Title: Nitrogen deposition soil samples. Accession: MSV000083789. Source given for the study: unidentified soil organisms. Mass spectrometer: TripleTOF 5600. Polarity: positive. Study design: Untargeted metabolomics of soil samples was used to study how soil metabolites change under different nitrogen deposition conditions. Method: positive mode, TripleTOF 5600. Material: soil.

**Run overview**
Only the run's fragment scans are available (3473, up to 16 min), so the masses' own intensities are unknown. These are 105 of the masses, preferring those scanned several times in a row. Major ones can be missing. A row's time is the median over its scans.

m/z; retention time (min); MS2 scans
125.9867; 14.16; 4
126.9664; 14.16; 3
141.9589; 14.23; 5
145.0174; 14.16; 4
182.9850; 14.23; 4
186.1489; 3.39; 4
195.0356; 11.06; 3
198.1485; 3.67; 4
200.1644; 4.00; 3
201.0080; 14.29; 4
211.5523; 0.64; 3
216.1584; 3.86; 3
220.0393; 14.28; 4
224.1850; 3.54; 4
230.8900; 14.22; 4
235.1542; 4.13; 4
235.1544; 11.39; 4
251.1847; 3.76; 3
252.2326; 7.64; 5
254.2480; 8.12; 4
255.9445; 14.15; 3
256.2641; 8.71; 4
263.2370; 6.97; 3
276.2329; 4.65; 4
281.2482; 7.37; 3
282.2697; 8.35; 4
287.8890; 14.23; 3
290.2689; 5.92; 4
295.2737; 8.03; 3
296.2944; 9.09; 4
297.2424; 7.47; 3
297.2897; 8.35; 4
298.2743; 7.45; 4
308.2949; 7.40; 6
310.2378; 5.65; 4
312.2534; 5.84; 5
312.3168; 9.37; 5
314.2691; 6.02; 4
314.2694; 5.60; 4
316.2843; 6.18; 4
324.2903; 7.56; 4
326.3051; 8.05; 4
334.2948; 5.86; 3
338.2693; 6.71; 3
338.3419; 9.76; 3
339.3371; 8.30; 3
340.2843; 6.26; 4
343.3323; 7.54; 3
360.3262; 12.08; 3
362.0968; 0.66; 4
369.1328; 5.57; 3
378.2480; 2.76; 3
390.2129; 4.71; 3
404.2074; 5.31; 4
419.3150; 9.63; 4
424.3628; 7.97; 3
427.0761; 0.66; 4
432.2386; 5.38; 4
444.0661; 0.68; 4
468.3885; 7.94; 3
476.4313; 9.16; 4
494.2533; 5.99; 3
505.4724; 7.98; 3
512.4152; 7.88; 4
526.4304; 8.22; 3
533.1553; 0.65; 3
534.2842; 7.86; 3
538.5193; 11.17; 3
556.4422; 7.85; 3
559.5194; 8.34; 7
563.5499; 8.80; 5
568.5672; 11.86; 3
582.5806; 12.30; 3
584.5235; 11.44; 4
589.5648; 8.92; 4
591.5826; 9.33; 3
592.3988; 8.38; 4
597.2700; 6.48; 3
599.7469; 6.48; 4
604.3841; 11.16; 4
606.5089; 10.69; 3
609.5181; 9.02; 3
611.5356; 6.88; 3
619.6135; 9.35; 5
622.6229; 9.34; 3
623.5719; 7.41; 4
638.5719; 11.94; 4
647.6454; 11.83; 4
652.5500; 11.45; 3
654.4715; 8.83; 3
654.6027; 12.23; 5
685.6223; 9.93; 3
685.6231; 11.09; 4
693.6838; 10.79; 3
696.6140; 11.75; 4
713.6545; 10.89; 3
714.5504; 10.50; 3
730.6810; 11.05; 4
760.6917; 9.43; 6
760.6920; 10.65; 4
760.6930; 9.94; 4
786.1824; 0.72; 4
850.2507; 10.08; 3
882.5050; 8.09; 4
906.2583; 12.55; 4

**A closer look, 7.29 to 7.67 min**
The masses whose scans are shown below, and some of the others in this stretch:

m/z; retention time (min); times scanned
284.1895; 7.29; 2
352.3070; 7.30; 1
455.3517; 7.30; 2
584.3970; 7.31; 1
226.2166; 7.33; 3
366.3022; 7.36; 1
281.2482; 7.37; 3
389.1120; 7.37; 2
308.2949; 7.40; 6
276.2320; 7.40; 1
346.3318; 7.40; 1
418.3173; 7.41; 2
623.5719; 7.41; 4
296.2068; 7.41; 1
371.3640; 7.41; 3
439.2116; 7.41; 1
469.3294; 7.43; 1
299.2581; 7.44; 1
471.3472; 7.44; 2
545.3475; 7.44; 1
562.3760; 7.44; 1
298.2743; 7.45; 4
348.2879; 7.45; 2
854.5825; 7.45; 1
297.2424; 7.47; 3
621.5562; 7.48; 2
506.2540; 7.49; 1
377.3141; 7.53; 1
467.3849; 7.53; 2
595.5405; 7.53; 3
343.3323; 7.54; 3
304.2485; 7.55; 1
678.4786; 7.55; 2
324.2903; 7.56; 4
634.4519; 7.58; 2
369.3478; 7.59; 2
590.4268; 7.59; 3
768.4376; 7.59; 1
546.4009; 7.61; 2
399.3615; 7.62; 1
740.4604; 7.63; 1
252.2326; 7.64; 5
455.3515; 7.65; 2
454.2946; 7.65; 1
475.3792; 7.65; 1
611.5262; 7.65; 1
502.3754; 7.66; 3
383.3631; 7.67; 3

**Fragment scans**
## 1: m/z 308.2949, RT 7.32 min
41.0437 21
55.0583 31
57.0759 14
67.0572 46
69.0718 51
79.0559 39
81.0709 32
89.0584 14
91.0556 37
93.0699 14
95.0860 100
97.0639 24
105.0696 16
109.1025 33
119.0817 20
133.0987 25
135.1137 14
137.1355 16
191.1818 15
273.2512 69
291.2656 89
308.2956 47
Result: Ion formula C20H38NO+; adduct and structure open. Some main peaks are unassigned, so the spectrum may be mixed.

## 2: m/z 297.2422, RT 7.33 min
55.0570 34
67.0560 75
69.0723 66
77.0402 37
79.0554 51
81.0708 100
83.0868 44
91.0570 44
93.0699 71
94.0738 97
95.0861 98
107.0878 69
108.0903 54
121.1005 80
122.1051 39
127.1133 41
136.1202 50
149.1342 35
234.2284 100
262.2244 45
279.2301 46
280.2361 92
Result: Ion formula C18H33O3+; adduct and structure open. Some main peaks are unassigned, so the spectrum may be mixed.

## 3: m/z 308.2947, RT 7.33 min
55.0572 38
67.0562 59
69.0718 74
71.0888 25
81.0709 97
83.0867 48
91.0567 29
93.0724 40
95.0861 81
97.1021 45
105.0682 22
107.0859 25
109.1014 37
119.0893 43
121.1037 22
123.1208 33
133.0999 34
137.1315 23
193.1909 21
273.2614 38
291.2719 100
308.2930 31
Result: Ion formula C20H38NO+; adduct and structure open. This scan alone may not settle the call.

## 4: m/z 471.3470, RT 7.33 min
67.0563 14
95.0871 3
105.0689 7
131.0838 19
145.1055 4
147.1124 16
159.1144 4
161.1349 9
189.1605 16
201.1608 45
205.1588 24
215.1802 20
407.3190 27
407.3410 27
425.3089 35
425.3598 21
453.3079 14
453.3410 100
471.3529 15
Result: Ion formula probably C30H47O4+. This ion alone may not settle the call.

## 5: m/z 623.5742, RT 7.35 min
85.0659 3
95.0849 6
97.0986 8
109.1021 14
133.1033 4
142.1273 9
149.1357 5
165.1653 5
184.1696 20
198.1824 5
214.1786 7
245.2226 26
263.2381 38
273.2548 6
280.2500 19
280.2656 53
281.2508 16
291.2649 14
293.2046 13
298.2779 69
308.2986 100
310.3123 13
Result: Fragments with one fitting formula: 109.1021 C8H13+, 95.0849 C7H11+. No formula scored well. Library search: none.

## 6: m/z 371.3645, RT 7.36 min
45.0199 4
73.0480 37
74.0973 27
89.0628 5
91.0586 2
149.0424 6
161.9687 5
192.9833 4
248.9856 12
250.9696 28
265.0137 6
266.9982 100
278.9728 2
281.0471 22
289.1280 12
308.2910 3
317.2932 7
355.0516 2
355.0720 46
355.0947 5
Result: Likely siloxane background ion. This scan alone may not settle the call.

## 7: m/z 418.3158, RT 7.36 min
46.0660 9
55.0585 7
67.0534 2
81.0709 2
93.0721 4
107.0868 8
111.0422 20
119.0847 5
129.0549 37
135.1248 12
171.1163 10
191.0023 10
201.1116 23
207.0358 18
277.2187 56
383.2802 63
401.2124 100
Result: Precursor loses H2O + NH3 to 383.2802. Fragments with one fitting formula: 46.0660 C2H8N+. No formula scored well. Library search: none.

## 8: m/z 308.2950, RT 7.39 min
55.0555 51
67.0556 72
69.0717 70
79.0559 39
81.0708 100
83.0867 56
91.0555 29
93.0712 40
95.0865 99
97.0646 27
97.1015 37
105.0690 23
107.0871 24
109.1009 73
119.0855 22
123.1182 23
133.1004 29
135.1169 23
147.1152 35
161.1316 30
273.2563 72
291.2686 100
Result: Precursor loses NH3 to 291.2686. Candidate ion formulas, none certain: C20H38NO+ 0.85. If right, neutral C20H37NO, [M+H]+. If C20H38NO+: fragments: 291.2686 C20H35O+, 273.2563 C20H33+, 161.1316 C12H17+, 135.1169 C10H15+, 133.1004 C10H13+, 119.0855 C9H11+, 109.1009 C8H13+, 105.0690 C8H9+, 97.1015 C7H13+, 97.0646 C6H9O+, 95.0865 C7H11+, 83.0867 C6H11+, 81.0708 C6H9+. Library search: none.

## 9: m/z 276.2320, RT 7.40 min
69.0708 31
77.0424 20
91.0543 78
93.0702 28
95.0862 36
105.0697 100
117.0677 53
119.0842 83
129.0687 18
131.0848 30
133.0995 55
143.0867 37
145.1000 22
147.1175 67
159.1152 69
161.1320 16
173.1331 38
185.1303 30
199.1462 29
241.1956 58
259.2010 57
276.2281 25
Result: Ion formula probably C18H30NO+.
Fragment ions:
- 69.0708: C5H9+
- 91.0543: C7H7+
- 93.0702: C7H9+
- 95.0862: C7H11+
- 105.0697: C8H9+
- 131.0848: C10H11+
- 143.0867: C11H11+
- 147.1175: C11H15+
- 161.1320: C12H17+
- 173.1331: C13H17+
- 241.1956: C18H25+

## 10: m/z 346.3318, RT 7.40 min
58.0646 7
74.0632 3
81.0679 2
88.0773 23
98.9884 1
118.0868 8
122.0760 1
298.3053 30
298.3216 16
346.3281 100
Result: Fragments with one fitting formula: 118.0868 C5H12NO2+, 58.0646 C3H8N+. No formula scored well. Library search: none.

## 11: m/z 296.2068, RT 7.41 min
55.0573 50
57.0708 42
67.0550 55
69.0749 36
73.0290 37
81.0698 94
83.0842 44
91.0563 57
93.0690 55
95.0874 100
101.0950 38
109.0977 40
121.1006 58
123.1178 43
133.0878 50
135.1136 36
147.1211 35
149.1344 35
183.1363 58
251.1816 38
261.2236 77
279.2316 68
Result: Fragments with one fitting formula: 123.1178 C9H15+, 81.0698 C6H9+, 73.0290 C3H5O2+, 67.0550 C5H7+, 57.0708 C4H9+. No formula scored well. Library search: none.

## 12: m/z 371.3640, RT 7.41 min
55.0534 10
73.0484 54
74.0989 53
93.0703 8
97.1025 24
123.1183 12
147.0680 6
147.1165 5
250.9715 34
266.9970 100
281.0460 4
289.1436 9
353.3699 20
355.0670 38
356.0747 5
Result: Likely siloxane background ion.

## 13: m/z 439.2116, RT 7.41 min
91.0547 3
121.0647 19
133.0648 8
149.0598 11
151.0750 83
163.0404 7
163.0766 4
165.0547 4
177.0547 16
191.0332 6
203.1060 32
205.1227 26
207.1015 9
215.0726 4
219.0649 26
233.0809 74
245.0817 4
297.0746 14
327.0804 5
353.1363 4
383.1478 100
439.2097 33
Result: C26H31O6+; most likely C26H30O6 as [M+H]+. No structure assigned.
Fragment ions:
- 121.0647: C8H9O+
- 133.0648: C9H9O+
- 149.0598: C9H9O2+
- 151.0750: C9H11O2+
- 163.0766: C10H11O2+
- 177.0547: C10H9O3+
- 191.0332: C10H7O4+
- 203.1060: C13H15O2+
- 205.1227: C13H17O2+
- 207.1015: C12H15O3+
- 219.0649: C12H11O4+
- 233.0809: C13H13O4+
- 297.0746: C17H13O5+
- 383.1478: C22H23O6+
- 439.2097: precursor

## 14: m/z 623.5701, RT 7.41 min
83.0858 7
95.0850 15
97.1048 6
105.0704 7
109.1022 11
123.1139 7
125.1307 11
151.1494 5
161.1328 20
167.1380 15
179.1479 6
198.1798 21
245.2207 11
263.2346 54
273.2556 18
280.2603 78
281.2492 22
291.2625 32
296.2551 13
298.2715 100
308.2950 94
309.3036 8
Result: Fragments with one fitting formula: 161.1328 C12H17+, 109.1022 C8H13+, 105.0704 C8H9+, 95.0850 C7H11+, 83.0858 C6H11+. No formula scored well. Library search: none.

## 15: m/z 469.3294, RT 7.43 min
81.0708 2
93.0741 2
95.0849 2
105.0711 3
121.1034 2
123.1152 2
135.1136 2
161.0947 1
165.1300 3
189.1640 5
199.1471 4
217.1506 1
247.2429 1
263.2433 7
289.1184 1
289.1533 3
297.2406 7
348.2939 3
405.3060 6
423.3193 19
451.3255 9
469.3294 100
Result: Ion formula probably C30H45O4+. The call may need more than this one scan.

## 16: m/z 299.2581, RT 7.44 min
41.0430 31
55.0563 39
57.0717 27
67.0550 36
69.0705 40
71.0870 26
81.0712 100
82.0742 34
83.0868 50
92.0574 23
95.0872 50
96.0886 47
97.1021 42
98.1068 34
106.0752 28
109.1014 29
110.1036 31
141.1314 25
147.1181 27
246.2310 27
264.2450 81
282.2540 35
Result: Ion formula C18H35O3+; adduct and structure open. This ion alone may not settle the call. Some main peaks are unassigned, so the spectrum may be mixed.

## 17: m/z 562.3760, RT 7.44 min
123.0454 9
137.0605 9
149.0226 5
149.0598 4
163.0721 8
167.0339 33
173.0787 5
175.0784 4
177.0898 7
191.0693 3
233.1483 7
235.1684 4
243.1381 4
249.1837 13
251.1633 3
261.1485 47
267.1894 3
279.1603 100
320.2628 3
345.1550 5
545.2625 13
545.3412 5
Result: C32H52NO7+; most likely C32H48O7 as [M+NH4]+. No structure assigned. Class: Benzene and substituted derivatives.
Fragment ions:
- 137.0605: C8H9O2+
- 149.0226: C8H5O3+
- 167.0339: C8H7O4+
- 235.1684: C15H23O2+
- 243.1381: C16H19O2+
- 249.1837: C16H25O2+
- 261.1485: C16H21O3+
- 279.1603: C16H23O4+

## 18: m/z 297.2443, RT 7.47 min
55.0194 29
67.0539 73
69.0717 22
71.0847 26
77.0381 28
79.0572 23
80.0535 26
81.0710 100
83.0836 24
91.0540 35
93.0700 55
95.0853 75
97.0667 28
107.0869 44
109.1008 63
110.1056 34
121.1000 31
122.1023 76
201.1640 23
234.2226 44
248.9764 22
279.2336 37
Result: Ion formula probably C18H33O3+.
Fragment ions:
- 67.0539: C5H7+
- 71.0847: C5H11+
- 77.0381: C6H5+
- 81.0710: C6H9+
- 91.0540: C7H7+
- 93.0700: C7H9+
- 95.0853: C7H11+
- 109.1008: C8H13+
- 201.1640: C15H21+
- 279.2336: C18H31O2+

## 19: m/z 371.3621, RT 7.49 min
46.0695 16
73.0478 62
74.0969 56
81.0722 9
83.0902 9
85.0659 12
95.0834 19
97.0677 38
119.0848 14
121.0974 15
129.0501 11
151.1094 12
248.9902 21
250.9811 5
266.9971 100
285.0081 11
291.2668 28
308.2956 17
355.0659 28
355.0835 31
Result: Likely siloxane background ion. This scan alone may not settle the call.

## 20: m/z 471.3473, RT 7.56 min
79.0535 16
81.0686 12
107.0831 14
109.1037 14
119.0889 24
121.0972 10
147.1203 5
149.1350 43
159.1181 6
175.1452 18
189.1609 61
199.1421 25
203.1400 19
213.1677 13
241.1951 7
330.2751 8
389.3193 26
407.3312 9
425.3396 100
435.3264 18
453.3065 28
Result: Ion formula C30H47O4+; adduct and structure open. Some main peaks are unassigned, so the spectrum may be mixed.

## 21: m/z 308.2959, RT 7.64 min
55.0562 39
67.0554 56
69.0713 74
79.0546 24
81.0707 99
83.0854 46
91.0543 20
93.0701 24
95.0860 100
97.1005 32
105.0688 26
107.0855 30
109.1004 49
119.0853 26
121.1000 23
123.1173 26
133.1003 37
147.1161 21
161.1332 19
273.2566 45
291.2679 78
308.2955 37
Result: C20H38NO+; most likely C20H37NO as [M+H]+. No structure assigned.
Fragment ions:
- 79.0546: C6H7+
- 81.0707: C6H9+
- 83.0854: C6H11+
- 91.0543: C7H7+
- 93.0701: C7H9+
- 95.0860: C7H11+
- 97.1005: C7H13+
- 107.0855: C8H11+
- 109.1004: C8H13+
- 119.0853: C9H11+
- 123.1173: C9H15+
- 133.1003: C10H13+
- 147.1161: C11H15+
- 161.1332: C12H17+
- 273.2566: C20H33+
- 291.2679: C20H35O+
- 308.2955: precursor

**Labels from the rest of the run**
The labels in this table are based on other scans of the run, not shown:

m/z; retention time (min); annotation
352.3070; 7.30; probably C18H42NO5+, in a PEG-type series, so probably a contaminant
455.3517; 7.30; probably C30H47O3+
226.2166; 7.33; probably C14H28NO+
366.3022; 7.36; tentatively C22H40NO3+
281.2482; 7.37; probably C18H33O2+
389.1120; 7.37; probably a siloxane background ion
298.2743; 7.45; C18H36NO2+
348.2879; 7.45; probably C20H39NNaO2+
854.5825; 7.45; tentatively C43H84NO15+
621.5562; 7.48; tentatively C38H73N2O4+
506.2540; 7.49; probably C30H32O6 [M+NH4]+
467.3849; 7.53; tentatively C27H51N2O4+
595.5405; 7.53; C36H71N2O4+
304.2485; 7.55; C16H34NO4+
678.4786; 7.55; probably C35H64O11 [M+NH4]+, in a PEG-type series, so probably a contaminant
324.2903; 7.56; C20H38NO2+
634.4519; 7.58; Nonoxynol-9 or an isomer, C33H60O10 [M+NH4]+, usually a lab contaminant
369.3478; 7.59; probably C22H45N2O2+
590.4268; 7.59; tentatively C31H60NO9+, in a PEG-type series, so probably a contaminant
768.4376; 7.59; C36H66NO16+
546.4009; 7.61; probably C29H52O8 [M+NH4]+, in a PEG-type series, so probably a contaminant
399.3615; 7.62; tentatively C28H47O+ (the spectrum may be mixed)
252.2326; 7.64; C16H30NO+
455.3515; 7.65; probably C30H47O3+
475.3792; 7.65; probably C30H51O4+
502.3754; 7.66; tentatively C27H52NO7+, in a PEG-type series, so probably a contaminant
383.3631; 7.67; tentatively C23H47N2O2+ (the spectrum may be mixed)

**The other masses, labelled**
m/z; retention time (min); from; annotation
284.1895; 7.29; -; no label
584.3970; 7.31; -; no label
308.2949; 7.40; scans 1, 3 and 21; probably C20H37NO [M+H]+
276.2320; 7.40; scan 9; tentatively C18H30NO+
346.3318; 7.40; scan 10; no label
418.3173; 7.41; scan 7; no label
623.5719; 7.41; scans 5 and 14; no label
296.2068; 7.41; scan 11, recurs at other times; no label (perhaps background, or a peak's tail)
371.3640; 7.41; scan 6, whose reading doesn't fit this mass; no label
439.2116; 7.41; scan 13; probably C26H30O6 [M+H]+
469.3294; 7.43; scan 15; tentatively C30H45O4+
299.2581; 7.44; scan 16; probably C18H35O3+ (the spectrum may be mixed)
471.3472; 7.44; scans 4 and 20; tentatively C30H47O4+
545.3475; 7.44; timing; probably [M+H]+ of the molecule that gives 562.3760 (C32H48O7)
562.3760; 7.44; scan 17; probably C32H48O7 [M+NH4]+
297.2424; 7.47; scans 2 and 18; probably C18H33O3+ (the spectrum may be mixed)
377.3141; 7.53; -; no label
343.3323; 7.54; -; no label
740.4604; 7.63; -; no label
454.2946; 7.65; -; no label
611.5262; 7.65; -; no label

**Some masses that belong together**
- At 7.44 min, 2 masses probably come from one molecule, C32H48O7: 562.3760 [M+NH4]+ and 545.3475 [M+H]+.